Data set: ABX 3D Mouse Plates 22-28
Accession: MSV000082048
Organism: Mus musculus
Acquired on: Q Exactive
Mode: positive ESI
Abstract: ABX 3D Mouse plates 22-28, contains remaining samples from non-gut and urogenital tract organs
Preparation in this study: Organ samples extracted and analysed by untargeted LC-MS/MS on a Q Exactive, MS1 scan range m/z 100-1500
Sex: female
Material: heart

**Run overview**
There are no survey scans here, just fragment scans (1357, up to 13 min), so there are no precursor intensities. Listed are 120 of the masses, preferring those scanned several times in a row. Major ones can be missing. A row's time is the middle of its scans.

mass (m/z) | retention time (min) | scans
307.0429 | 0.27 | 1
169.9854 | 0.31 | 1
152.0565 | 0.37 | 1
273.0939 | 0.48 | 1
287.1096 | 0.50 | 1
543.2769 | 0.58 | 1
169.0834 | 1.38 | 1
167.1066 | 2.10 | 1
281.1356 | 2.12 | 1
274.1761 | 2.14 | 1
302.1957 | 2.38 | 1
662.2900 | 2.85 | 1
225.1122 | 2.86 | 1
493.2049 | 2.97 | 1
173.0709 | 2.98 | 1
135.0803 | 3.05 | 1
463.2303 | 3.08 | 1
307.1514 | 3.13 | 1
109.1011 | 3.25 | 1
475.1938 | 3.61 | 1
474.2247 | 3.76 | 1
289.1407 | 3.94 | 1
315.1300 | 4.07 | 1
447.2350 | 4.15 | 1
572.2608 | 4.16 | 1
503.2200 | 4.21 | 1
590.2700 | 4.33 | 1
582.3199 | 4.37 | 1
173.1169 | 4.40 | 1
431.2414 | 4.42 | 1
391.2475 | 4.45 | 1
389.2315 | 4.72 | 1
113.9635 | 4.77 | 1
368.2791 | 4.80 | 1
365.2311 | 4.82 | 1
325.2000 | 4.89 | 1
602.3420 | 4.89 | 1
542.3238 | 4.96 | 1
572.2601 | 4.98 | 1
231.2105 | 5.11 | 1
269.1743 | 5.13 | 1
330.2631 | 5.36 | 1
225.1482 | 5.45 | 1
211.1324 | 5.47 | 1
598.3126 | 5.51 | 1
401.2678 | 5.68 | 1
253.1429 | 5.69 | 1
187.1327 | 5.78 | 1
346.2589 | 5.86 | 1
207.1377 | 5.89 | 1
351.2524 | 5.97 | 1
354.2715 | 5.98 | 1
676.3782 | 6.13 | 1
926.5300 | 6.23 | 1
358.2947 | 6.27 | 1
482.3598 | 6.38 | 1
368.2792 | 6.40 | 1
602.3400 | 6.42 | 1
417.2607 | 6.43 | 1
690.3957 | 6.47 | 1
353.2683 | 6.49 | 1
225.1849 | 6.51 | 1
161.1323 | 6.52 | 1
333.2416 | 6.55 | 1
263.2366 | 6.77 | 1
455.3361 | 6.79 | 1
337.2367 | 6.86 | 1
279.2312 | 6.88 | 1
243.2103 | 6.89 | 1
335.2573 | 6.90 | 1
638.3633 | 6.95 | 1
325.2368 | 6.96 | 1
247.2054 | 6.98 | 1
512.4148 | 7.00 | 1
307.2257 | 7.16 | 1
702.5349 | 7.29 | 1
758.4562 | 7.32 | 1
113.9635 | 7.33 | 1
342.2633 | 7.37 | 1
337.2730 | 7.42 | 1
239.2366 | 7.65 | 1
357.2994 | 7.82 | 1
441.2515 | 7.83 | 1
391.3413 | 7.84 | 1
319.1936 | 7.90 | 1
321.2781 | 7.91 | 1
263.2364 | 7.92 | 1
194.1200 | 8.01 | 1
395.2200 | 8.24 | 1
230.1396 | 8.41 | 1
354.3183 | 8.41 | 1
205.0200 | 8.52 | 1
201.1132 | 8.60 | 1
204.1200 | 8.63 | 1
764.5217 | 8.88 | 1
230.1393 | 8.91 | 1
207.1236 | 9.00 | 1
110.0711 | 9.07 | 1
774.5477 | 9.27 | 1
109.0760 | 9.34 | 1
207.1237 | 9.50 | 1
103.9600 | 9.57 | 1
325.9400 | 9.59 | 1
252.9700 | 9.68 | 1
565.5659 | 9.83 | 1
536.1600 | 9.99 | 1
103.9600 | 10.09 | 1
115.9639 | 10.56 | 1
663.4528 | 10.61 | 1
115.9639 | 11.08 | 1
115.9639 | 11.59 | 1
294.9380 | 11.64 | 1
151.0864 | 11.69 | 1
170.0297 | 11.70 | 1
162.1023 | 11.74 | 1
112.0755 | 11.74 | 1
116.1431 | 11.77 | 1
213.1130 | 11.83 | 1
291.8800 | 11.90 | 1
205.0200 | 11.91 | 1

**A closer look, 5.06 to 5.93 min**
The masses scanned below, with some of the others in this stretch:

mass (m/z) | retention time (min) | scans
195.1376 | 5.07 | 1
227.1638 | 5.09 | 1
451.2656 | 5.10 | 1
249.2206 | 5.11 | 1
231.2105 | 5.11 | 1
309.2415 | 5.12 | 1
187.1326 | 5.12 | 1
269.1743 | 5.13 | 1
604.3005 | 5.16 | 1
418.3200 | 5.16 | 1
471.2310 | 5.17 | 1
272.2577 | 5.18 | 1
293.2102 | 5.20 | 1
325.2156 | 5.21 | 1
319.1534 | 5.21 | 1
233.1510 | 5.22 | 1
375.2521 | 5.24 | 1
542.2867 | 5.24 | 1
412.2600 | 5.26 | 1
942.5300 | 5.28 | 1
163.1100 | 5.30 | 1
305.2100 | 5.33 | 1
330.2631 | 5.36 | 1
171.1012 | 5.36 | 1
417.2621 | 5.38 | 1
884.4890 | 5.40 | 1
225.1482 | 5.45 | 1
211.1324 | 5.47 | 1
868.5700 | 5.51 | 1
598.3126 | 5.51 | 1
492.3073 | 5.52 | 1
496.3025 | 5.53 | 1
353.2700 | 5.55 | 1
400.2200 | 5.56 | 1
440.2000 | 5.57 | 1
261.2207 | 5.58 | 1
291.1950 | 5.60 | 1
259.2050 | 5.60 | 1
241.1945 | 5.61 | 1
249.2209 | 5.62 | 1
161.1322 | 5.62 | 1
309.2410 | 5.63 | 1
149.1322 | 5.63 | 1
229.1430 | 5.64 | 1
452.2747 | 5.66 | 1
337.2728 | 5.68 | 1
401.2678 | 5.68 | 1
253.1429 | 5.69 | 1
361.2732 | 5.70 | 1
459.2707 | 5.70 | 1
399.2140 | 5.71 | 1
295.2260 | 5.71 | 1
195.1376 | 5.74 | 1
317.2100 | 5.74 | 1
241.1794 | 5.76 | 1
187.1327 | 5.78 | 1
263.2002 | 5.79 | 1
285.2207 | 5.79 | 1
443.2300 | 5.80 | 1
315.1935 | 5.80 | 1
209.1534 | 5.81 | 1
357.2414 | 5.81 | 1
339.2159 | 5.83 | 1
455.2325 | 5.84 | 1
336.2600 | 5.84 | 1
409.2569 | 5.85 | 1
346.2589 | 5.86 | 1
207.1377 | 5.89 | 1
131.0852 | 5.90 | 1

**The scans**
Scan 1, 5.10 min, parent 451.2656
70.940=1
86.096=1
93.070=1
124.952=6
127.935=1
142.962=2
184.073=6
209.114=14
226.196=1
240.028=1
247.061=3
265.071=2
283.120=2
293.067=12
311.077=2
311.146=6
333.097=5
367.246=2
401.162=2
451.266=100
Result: By mass alone: 93.070 C7H9+, 86.096 C5H12N+.

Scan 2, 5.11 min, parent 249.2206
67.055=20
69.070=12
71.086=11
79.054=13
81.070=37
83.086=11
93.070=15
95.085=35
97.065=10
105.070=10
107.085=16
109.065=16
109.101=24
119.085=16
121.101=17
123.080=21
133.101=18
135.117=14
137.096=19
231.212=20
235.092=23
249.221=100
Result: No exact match. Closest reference: FA 16:1 ([M+H-H2O]+ 237.2213), shifted by +12.0000 (+C). That gives C17H29O+. The formula is firmer than the structure.
Peak formulas, by exact mass: 249.221 = C17H29O+ precursor | 231.212 = C17H27+ loss of H2O | 137.096 = C9H13O+ | 135.117 = C10H15+ | 133.101 = C10H13+ | 123.080 = C8H11O+ | 121.101 = C9H13+ | 119.085 = C9H11+ | 109.101 = C8H13+ | 109.065 = C7H9O+ | 107.085 = C8H11+ | 105.070 = C8H9+ | 97.065 = C6H9O+ | 95.085 = C7H11+ | 93.070 = C7H9+ | 83.086 = C6H11+ | 81.070 = C6H9+ | 79.054 = C6H7+ | 71.086 = C5H11+ | 69.070 = C5H9+ | 67.055 = C5H7+

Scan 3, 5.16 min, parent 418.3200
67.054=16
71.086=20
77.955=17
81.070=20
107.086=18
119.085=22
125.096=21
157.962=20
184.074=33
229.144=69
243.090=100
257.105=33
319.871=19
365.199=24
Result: By mass alone: 125.096 C8H13O+, 119.085 C9H11+, 107.086 C8H11+, 81.070 C6H9+, 71.086 C5H11+, 67.054 C5H7+.

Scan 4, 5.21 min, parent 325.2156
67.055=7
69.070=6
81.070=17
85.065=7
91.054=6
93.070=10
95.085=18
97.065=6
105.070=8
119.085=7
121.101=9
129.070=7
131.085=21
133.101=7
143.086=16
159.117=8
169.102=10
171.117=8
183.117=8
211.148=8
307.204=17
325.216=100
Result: The ion is C22H29O2+.
Peak formulas, by exact mass: 325.216 = C22H29O2+ precursor | 307.204 = C22H27O+ loss of H2O | 211.148 = C16H19+ | 183.117 = C14H15+ | 171.117 = C13H15+ | 169.102 = C13H13+ | 159.117 = C12H15+ | 143.086 = C11H11+ | 133.101 = C10H13+ | 131.085 = C10H11+ | 129.070 = C10H9+ | 121.101 = C9H13+ | 119.085 = C9H11+ | 105.070 = C8H9+ | 97.065 = C6H9O+ | 95.085 = C7H11+ | 93.070 = C7H9+ | 91.054 = C7H7+ | 85.065 = C5H9O+ | 81.070 = C6H9+ | 69.070 = C5H9+ | 67.055 = C5H7+

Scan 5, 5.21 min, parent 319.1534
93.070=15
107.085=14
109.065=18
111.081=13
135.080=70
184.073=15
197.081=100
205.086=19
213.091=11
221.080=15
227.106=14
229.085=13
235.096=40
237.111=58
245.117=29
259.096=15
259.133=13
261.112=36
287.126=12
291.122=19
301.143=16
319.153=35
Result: Ion C18H23O5+, likely [M+H]+ of C18H22O5; structure open.
Peak formulas, by exact mass: 319.153 = C18H23O5+ precursor | 301.143 = C18H21O4+ loss of H2O | 291.122 = C16H19O5+ loss of C2H4 | 261.112 = C15H17O4+ loss of C3H6O | 259.133 = C16H19O3+ loss of C2H4O2 | 259.096 = C15H15O4+ loss of C3H8O | 245.117 = C15H17O3+ loss of C3H6O2 | 237.111 = C13H17O4+ loss of C5H6O | 235.096 = C13H15O4+ loss of C5H8O | 229.085 = C14H13O3+ loss of C4H10O2 | 227.106 = C15H15O2+ loss of C3H8O3 | 221.080 = C12H13O4+ loss of C6H10O | 213.091 = C14H13O2+ | 205.086 = C12H13O3+ | 197.081 = C10H13O4+ | 135.080 = C9H11O+ | 111.081 = C7H11O+ | 109.065 = C7H9O+ | 107.085 = C8H11+ | 93.070 = C7H9+

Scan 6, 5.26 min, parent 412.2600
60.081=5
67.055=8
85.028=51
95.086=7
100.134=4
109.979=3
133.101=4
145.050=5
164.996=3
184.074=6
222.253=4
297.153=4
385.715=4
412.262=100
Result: By mass alone: 145.050 C7H5N4+, 133.101 C10H13+, 95.086 C7H11+, 85.028 C4H5O2+, 67.055 C5H7+, 60.081 C3H10N+. Often a marker: 85.028 (the acylcarnitine marker); isomers are possible.

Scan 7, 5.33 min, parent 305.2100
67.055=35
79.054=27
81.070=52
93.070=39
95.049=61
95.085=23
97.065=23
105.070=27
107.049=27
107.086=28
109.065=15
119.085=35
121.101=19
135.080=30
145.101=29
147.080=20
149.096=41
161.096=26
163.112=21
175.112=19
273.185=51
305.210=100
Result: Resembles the [M+H-H2O]+ spectrum of FA 18:3;O2 (m/z 293.2111); the precursor differs by +C. That gives C19H29O3+. Treat the relationship as a lead only.
Peak formulas, by exact mass: 305.210 = C19H29O3+ precursor | 175.112 = C12H15O+ | 163.112 = C11H15O+ | 161.096 = C11H13O+ | 149.096 = C10H13O+ | 147.080 = C10H11O+ | 145.101 = C11H13+ | 135.080 = C9H11O+ | 121.101 = C9H13+ | 119.085 = C9H11+ | 109.065 = C7H9O+ | 107.086 = C8H11+ | 107.049 = C7H7O+ | 105.070 = C8H9+ | 97.065 = C6H9O+ | 95.085 = C7H11+ | 95.049 = C6H7O+ | 93.070 = C7H9+ | 81.070 = C6H9+ | 79.054 = C6H7+ | 67.055 = C5H7+

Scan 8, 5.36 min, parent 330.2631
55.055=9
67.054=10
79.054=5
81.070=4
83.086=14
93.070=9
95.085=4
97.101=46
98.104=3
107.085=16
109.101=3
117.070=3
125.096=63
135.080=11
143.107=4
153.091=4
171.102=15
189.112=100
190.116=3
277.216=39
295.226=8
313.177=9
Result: The ion is C18H36NO4+. Class: Fatty Acyls.
Peak formulas, by exact mass: 295.226 = C18H31O3+ loss of H2O + NH3 | 277.216 = C18H29O2+ loss of 2 H2O + NH3 | 189.112 = C9H17O4+ | 171.102 = C9H15O3+ | 153.091 = C9H13O2+ | 135.080 = C9H11O+ | 125.096 = C8H13O+ | 107.085 = C8H11+ | 97.101 = C7H13+ | 95.085 = C7H11+ | 93.070 = C7H9+ | 83.086 = C6H11+ | 79.054 = C6H7+ | 67.054 = C5H7+ | 55.055 = C4H7+

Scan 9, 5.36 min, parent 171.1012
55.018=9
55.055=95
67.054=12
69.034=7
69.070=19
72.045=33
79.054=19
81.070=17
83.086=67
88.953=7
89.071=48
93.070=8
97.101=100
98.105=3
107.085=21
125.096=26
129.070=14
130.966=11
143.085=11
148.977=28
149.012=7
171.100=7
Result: The ion is C9H15O3+. Class: Lactones.
Peak formulas, by exact mass: 171.100 = C9H15O3+ precursor | 125.096 = C8H13O+ loss of CH2O2 | 107.085 = C8H11+ loss of CH2O2 + H2O | 97.101 = C7H13+ loss of C2H2O3 | 93.070 = C7H9+ loss of C2H6O3 | 83.086 = C6H11+ loss of C3H4O3 | 81.070 = C6H9+ loss of C3H6O3 | 79.054 = C6H7+ loss of C3H8O3 | 69.070 = C5H9+ | 69.034 = C4H5O+ | 67.054 = C5H7+ | 55.055 = C4H7+ | 55.018 = C3H3O+

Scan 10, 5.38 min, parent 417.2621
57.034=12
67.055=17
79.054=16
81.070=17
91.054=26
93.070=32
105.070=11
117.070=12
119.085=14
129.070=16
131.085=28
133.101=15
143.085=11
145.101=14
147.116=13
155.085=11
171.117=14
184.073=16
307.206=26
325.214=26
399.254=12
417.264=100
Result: The ion is best explained as C25H37O5+.
Peak formulas, by exact mass: 417.264 = C25H37O5+ precursor | 399.254 = C25H35O4+ loss of H2O | 307.206 = C22H27O+ | 171.117 = C13H15+ | 155.085 = C12H11+ | 147.116 = C11H15+ | 145.101 = C11H13+ | 143.085 = C11H11+ | 133.101 = C10H13+ | 131.085 = C10H11+ | 129.070 = C10H9+ | 119.085 = C9H11+ | 117.070 = C9H9+ | 105.070 = C8H9+ | 93.070 = C7H9+ | 91.054 = C7H7+ | 81.070 = C6H9+ | 79.054 = C6H7+ | 67.055 = C5H7+ | 57.034 = C3H5O+

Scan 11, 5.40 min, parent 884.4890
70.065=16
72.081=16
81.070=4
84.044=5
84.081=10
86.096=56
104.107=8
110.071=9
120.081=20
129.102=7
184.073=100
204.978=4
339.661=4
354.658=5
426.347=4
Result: By mass alone: 129.102 C6H13N2O+, 120.081 C8H10N+, 110.071 C5H8N3+, 104.107 C5H14NO+, 86.096 C5H12N+, 84.081 C5H10N+, 84.044 C4H6NO+, 72.081 C4H10N+, 70.065 C4H8N+. Often a marker: 120.081 (phenylalanine immonium), 70.065 (proline immonium); isomers are possible.

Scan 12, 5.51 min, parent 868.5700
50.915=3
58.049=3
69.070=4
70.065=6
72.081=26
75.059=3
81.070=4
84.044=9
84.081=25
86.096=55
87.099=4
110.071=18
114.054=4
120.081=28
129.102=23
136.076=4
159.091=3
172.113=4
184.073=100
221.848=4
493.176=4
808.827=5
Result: By mass alone: 129.102 C6H13N2O+, 120.081 C8H10N+, 110.071 C5H8N3+, 86.096 C5H12N+, 84.081 C5H10N+, 84.044 C4H6NO+, 72.081 C4H10N+, 70.065 C4H8N+. Often a marker: 120.081 (phenylalanine immonium), 110.071 (histidine immonium), 84.081 (lysine or pipecolate immonium); isomers are possible.

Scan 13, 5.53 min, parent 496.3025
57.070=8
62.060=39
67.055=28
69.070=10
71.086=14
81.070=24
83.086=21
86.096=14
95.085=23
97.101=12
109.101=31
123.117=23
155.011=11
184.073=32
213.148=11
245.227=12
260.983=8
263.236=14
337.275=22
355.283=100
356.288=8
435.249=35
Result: The ion is C23H47NO8P+. Class: Glycerophospholipids.
Peak formulas, by exact mass: 435.249 = C21H40O7P+ loss of C2H7NO | 355.283 = C21H39O4+ | 263.236 = C18H31O+ | 245.227 = C18H29+ | 213.148 = C12H21O3+ | 184.073 = C5H15NO4P+ | 123.117 = C9H15+ | 109.101 = C8H13+ | 97.101 = C7H13+ | 95.085 = C7H11+ | 86.096 = C5H12N+ | 83.086 = C6H11+ | 81.070 = C6H9+ | 71.086 = C5H11+ | 69.070 = C5H9+ | 67.055 = C5H7+ | 62.060 = C2H8NO+ | 57.070 = C4H9+

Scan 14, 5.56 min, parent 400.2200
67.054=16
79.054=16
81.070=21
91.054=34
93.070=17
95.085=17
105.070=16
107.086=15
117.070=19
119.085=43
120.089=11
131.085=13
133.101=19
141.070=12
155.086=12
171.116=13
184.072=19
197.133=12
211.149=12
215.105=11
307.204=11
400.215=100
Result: Tentative formulas, best first: C20H31N3NaO4+, score 0.08. By mass alone: 171.116 C13H15+, 155.086 C12H11+, 141.070 C11H9+, 133.101 C10H13+, 131.085 C10H11+, 119.085 C9H11+, 117.070 C9H9+, 107.086 C8H11+, 105.070 C8H9+, 95.085 C7H11+, 93.070 C7H9+, 91.054 C7H7+, 81.070 C6H9+, 79.054 C6H7+, 67.054 C5H7+. Often a marker: 91.054 (benzyl or tropylium); isomers are possible.

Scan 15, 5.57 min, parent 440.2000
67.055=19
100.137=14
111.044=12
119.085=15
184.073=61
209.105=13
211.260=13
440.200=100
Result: By mass alone: 119.085 C9H11+, 111.044 C6H7O2+, 67.055 C5H7+.

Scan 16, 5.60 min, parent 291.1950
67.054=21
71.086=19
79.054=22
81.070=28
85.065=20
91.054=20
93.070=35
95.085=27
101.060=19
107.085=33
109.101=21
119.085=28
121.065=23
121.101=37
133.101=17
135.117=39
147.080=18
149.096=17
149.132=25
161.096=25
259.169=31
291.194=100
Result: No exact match. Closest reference: FA 18:4 ([M+H]+ 277.2162), shifted by +13.9793 (+O -H2). Formula C18H26O3, [M+H]+. The scaffold is a hypothesis.
Peak formulas, by exact mass: 291.194 = C18H27O3+ precursor | 161.096 = C11H13O+ | 149.132 = C11H17+ | 149.096 = C10H13O+ | 147.080 = C10H11O+ | 135.117 = C10H15+ | 133.101 = C10H13+ | 121.101 = C9H13+ | 121.065 = C8H9O+ | 119.085 = C9H11+ | 109.101 = C8H13+ | 107.085 = C8H11+ | 95.085 = C7H11+ | 93.070 = C7H9+ | 91.054 = C7H7+ | 85.065 = C5H9O+ | 81.070 = C6H9+ | 79.054 = C6H7+ | 71.086 = C5H11+ | 67.054 = C5H7+

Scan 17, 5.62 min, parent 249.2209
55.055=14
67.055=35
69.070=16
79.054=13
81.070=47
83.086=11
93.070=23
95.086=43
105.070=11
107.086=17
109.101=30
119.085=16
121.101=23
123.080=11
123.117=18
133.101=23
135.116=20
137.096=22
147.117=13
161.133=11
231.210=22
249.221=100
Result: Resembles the [M+H-H2O]+ spectrum of FA 16:1 (m/z 237.2213); the precursor differs by +C. That gives C17H29O+. The formula is firmer than the structure.
Peak formulas, by exact mass: 249.221 = C17H29O+ precursor | 231.210 = C17H27+ loss of H2O | 161.133 = C12H17+ loss of C5H12O | 147.117 = C11H15+ | 137.096 = C9H13O+ | 135.116 = C10H15+ | 133.101 = C10H13+ | 123.117 = C9H15+ | 123.080 = C8H11O+ | 121.101 = C9H13+ | 119.085 = C9H11+ | 109.101 = C8H13+ | 107.086 = C8H11+ | 105.070 = C8H9+ | 95.086 = C7H11+ | 93.070 = C7H9+ | 83.086 = C6H11+ | 81.070 = C6H9+ | 79.054 = C6H7+ | 69.070 = C5H9+ | 67.055 = C5H7+ | 55.055 = C4H7+

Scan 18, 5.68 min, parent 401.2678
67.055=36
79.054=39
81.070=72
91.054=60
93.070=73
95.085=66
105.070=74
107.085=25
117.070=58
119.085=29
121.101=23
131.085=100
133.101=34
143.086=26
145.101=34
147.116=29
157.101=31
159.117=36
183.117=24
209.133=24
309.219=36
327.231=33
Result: The ion is C25H37O4+.
Peak formulas, by exact mass: 327.231 = C22H31O2+ loss of C3H6O2 | 209.133 = C16H17+ | 183.117 = C14H15+ | 159.117 = C12H15+ | 157.101 = C12H13+ | 147.116 = C11H15+ | 145.101 = C11H13+ | 143.086 = C11H11+ | 133.101 = C10H13+ | 131.085 = C10H11+ | 121.101 = C9H13+ | 119.085 = C9H11+ | 117.070 = C9H9+ | 107.085 = C8H11+ | 105.070 = C8H9+ | 95.085 = C7H11+ | 93.070 = C7H9+ | 91.054 = C7H7+ | 81.070 = C6H9+ | 79.054 = C6H7+ | 67.055 = C5H7+

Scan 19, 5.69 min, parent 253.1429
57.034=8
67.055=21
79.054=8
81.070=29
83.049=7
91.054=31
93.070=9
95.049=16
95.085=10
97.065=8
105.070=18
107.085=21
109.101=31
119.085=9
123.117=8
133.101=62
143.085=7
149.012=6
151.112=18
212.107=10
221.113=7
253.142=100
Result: The ion is C14H21O4+.
Peak formulas, by exact mass: 253.142 = C14H21O4+ precursor | 151.112 = C10H15O+ | 143.085 = C11H11+ | 133.101 = C10H13+ | 123.117 = C9H15+ | 119.085 = C9H11+ | 109.101 = C8H13+ | 107.085 = C8H11+ | 105.070 = C8H9+ | 97.065 = C6H9O+ | 95.085 = C7H11+ | 95.049 = C6H7O+ | 93.070 = C7H9+ | 91.054 = C7H7+ | 83.049 = C5H7O+ | 81.070 = C6H9+ | 79.054 = C6H7+ | 67.055 = C5H7+ | 57.034 = C3H5O+

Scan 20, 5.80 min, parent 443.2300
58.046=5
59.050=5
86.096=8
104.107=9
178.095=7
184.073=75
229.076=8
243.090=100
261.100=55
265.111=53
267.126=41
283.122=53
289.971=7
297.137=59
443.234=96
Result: By mass alone: 104.107 C5H14NO+, 86.096 C5H12N+.

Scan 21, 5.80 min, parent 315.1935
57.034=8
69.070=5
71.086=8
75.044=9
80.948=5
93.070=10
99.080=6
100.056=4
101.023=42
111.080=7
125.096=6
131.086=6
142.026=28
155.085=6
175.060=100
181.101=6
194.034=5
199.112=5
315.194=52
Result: Ion formula probably C20H27O3+. This scan alone may not settle the call. Much of the strong signal is not assigned to this ion.

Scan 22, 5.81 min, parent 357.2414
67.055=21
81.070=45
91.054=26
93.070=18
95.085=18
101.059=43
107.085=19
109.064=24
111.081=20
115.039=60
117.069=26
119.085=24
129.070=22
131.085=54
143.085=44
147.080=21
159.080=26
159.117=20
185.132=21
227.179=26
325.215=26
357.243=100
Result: The ion is C23H33O3+.
Peak formulas, by exact mass: 357.243 = C23H33O3+ precursor | 325.215 = C22H29O2+ loss of CH4O | 227.179 = C17H23+ | 185.132 = C14H17+ | 159.117 = C12H15+ | 159.080 = C11H11O+ | 147.080 = C10H11O+ | 143.085 = C11H11+ | 131.085 = C10H11+ | 129.070 = C10H9+ | 119.085 = C9H11+ | 117.069 = C9H9+ | 115.039 = C5H7O3+ | 111.081 = C7H11O+ | 109.064 = C7H9O+ | 107.085 = C8H11+ | 101.059 = C5H9O2+ | 95.085 = C7H11+ | 93.070 = C7H9+ | 91.054 = C7H7+ | 81.070 = C6H9+ | 67.055 = C5H7+

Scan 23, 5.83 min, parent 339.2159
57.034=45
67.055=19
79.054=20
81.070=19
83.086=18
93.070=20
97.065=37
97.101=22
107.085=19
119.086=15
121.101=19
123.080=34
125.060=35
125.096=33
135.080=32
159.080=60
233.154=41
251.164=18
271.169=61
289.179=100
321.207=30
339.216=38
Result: The ion is C19H31O5+.
Peak formulas, by exact mass: 339.216 = C19H31O5+ precursor | 321.207 = C19H29O4+ loss of H2O | 289.179 = C18H25O3+ | 271.169 = C18H23O2+ | 251.164 = C15H23O3+ loss of C4H8O2 | 233.154 = C15H21O2+ | 159.080 = C11H11O+ | 135.080 = C9H11O+ | 125.096 = C8H13O+ | 125.060 = C7H9O2+ | 123.080 = C8H11O+ | 121.101 = C9H13+ | 119.086 = C9H11+ | 107.085 = C8H11+ | 97.101 = C7H13+ | 97.065 = C6H9O+ | 93.070 = C7H9+ | 83.086 = C6H11+ | 81.070 = C6H9+ | 79.054 = C6H7+ | 67.055 = C5H7+ | 57.034 = C3H5O+

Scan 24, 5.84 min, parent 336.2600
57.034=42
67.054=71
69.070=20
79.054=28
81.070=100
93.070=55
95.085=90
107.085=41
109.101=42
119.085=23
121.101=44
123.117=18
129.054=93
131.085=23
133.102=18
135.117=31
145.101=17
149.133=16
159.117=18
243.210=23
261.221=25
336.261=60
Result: Tentatively the lipid MG 18:3 (C21H36O4, [M+H-H2O]+). The selected precursor is its M+1 isotope peak.

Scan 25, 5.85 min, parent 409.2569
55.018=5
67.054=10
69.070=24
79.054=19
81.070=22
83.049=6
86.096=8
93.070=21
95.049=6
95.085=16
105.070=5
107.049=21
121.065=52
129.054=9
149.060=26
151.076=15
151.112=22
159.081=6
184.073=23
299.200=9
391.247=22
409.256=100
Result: The ion is best explained as C23H37O6+.
Peak formulas, by exact mass: 409.256 = C23H37O6+ precursor | 391.247 = C23H35O5+ loss of H2O | 299.200 = C20H27O2+ | 159.081 = C11H11O+ | 151.112 = C10H15O+ | 151.076 = C9H11O2+ | 149.060 = C9H9O2+ | 129.054 = C6H9O3+ | 121.065 = C8H9O+ | 107.049 = C7H7O+ | 105.070 = C8H9+ | 95.085 = C7H11+ | 95.049 = C6H7O+ | 93.070 = C7H9+ | 83.049 = C5H7O+ | 81.070 = C6H9+ | 79.054 = C6H7+ | 69.070 = C5H9+ | 67.054 = C5H7+ | 55.018 = C3H3O+

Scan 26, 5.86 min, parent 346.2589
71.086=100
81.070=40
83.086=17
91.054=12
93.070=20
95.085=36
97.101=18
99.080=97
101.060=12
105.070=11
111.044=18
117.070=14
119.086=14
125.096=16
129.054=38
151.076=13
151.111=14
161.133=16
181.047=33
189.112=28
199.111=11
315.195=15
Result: Ion formula probably C18H36NO5+. This scan alone may not settle the call.
Peak formulas, by exact mass: 189.112 = C9H17O4+ | 161.133 = C12H17+ | 151.111 = C10H15O+ | 151.076 = C9H11O2+ | 129.054 = C6H9O3+ | 125.096 = C8H13O+ | 119.086 = C9H11+ | 117.070 = C9H9+ | 111.044 = C6H7O2+ | 105.070 = C8H9+ | 101.060 = C5H9O2+ | 99.080 = C6H11O+ | 97.101 = C7H13+ | 95.085 = C7H11+ | 93.070 = C7H9+ | 91.054 = C7H7+ | 83.086 = C6H11+ | 81.070 = C6H9+ | 71.086 = C5H11+

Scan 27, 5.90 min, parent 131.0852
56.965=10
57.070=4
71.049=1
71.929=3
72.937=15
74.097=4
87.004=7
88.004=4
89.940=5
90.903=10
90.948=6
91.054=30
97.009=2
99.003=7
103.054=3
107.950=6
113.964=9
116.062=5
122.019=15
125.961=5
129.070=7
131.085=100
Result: Ion formula probably C10H11+.

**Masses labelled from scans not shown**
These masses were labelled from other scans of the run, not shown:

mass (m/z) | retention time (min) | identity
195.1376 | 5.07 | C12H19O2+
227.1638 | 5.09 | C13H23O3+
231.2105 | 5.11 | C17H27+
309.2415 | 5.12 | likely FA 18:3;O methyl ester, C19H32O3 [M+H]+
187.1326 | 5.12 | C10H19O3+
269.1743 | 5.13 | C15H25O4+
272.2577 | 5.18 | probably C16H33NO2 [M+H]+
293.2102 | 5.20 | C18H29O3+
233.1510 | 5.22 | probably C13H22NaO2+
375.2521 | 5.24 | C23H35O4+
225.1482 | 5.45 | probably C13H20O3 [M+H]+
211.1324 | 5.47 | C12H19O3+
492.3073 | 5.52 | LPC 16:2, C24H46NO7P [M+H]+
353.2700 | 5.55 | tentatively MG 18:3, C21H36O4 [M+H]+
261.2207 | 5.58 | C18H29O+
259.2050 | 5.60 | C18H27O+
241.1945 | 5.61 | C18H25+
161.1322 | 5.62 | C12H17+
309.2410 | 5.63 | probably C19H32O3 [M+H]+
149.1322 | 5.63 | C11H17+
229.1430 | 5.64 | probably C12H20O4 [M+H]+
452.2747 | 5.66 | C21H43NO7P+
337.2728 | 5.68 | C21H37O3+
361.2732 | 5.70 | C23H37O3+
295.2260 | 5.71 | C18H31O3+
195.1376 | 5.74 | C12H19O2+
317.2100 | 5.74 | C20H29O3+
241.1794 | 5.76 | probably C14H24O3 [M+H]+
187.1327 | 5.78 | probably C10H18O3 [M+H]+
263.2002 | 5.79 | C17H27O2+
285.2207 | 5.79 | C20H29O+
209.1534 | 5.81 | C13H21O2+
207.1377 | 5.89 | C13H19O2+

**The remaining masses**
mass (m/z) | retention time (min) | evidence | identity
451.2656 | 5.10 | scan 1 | no label
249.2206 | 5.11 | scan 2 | C17H29O+
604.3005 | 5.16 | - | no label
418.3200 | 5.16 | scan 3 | no label
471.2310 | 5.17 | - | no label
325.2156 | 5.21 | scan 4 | C22H29O2+
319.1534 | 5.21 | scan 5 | probably C18H22O5 [M+H]+
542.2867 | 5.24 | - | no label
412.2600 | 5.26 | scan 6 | no label
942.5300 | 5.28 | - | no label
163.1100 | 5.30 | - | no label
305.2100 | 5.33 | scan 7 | C19H29O3+
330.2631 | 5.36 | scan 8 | C18H36NO4+
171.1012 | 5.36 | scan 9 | C9H15O3+
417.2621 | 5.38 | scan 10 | C25H37O5+
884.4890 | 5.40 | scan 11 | no label
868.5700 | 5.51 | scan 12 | no label
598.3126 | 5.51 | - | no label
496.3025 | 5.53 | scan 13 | C23H47NO8P+
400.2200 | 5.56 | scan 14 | no label
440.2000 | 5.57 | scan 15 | no label
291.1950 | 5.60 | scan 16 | probably C18H26O3 [M+H]+
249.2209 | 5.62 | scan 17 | C17H29O+
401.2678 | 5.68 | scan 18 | C25H37O4+
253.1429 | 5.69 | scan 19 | C14H21O4+
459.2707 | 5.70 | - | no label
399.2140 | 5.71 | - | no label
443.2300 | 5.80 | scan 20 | no label
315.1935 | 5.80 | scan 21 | tentatively C20H27O3+ (the spectrum may be mixed)
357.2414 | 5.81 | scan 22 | C23H33O3+
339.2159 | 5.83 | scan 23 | C19H31O5+
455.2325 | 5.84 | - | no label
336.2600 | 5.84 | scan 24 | perhaps an isotope peak of C21H35O3+
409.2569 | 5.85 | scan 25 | C23H37O6+
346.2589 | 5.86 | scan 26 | tentatively C18H36NO5+
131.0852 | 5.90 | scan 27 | tentatively C10H11+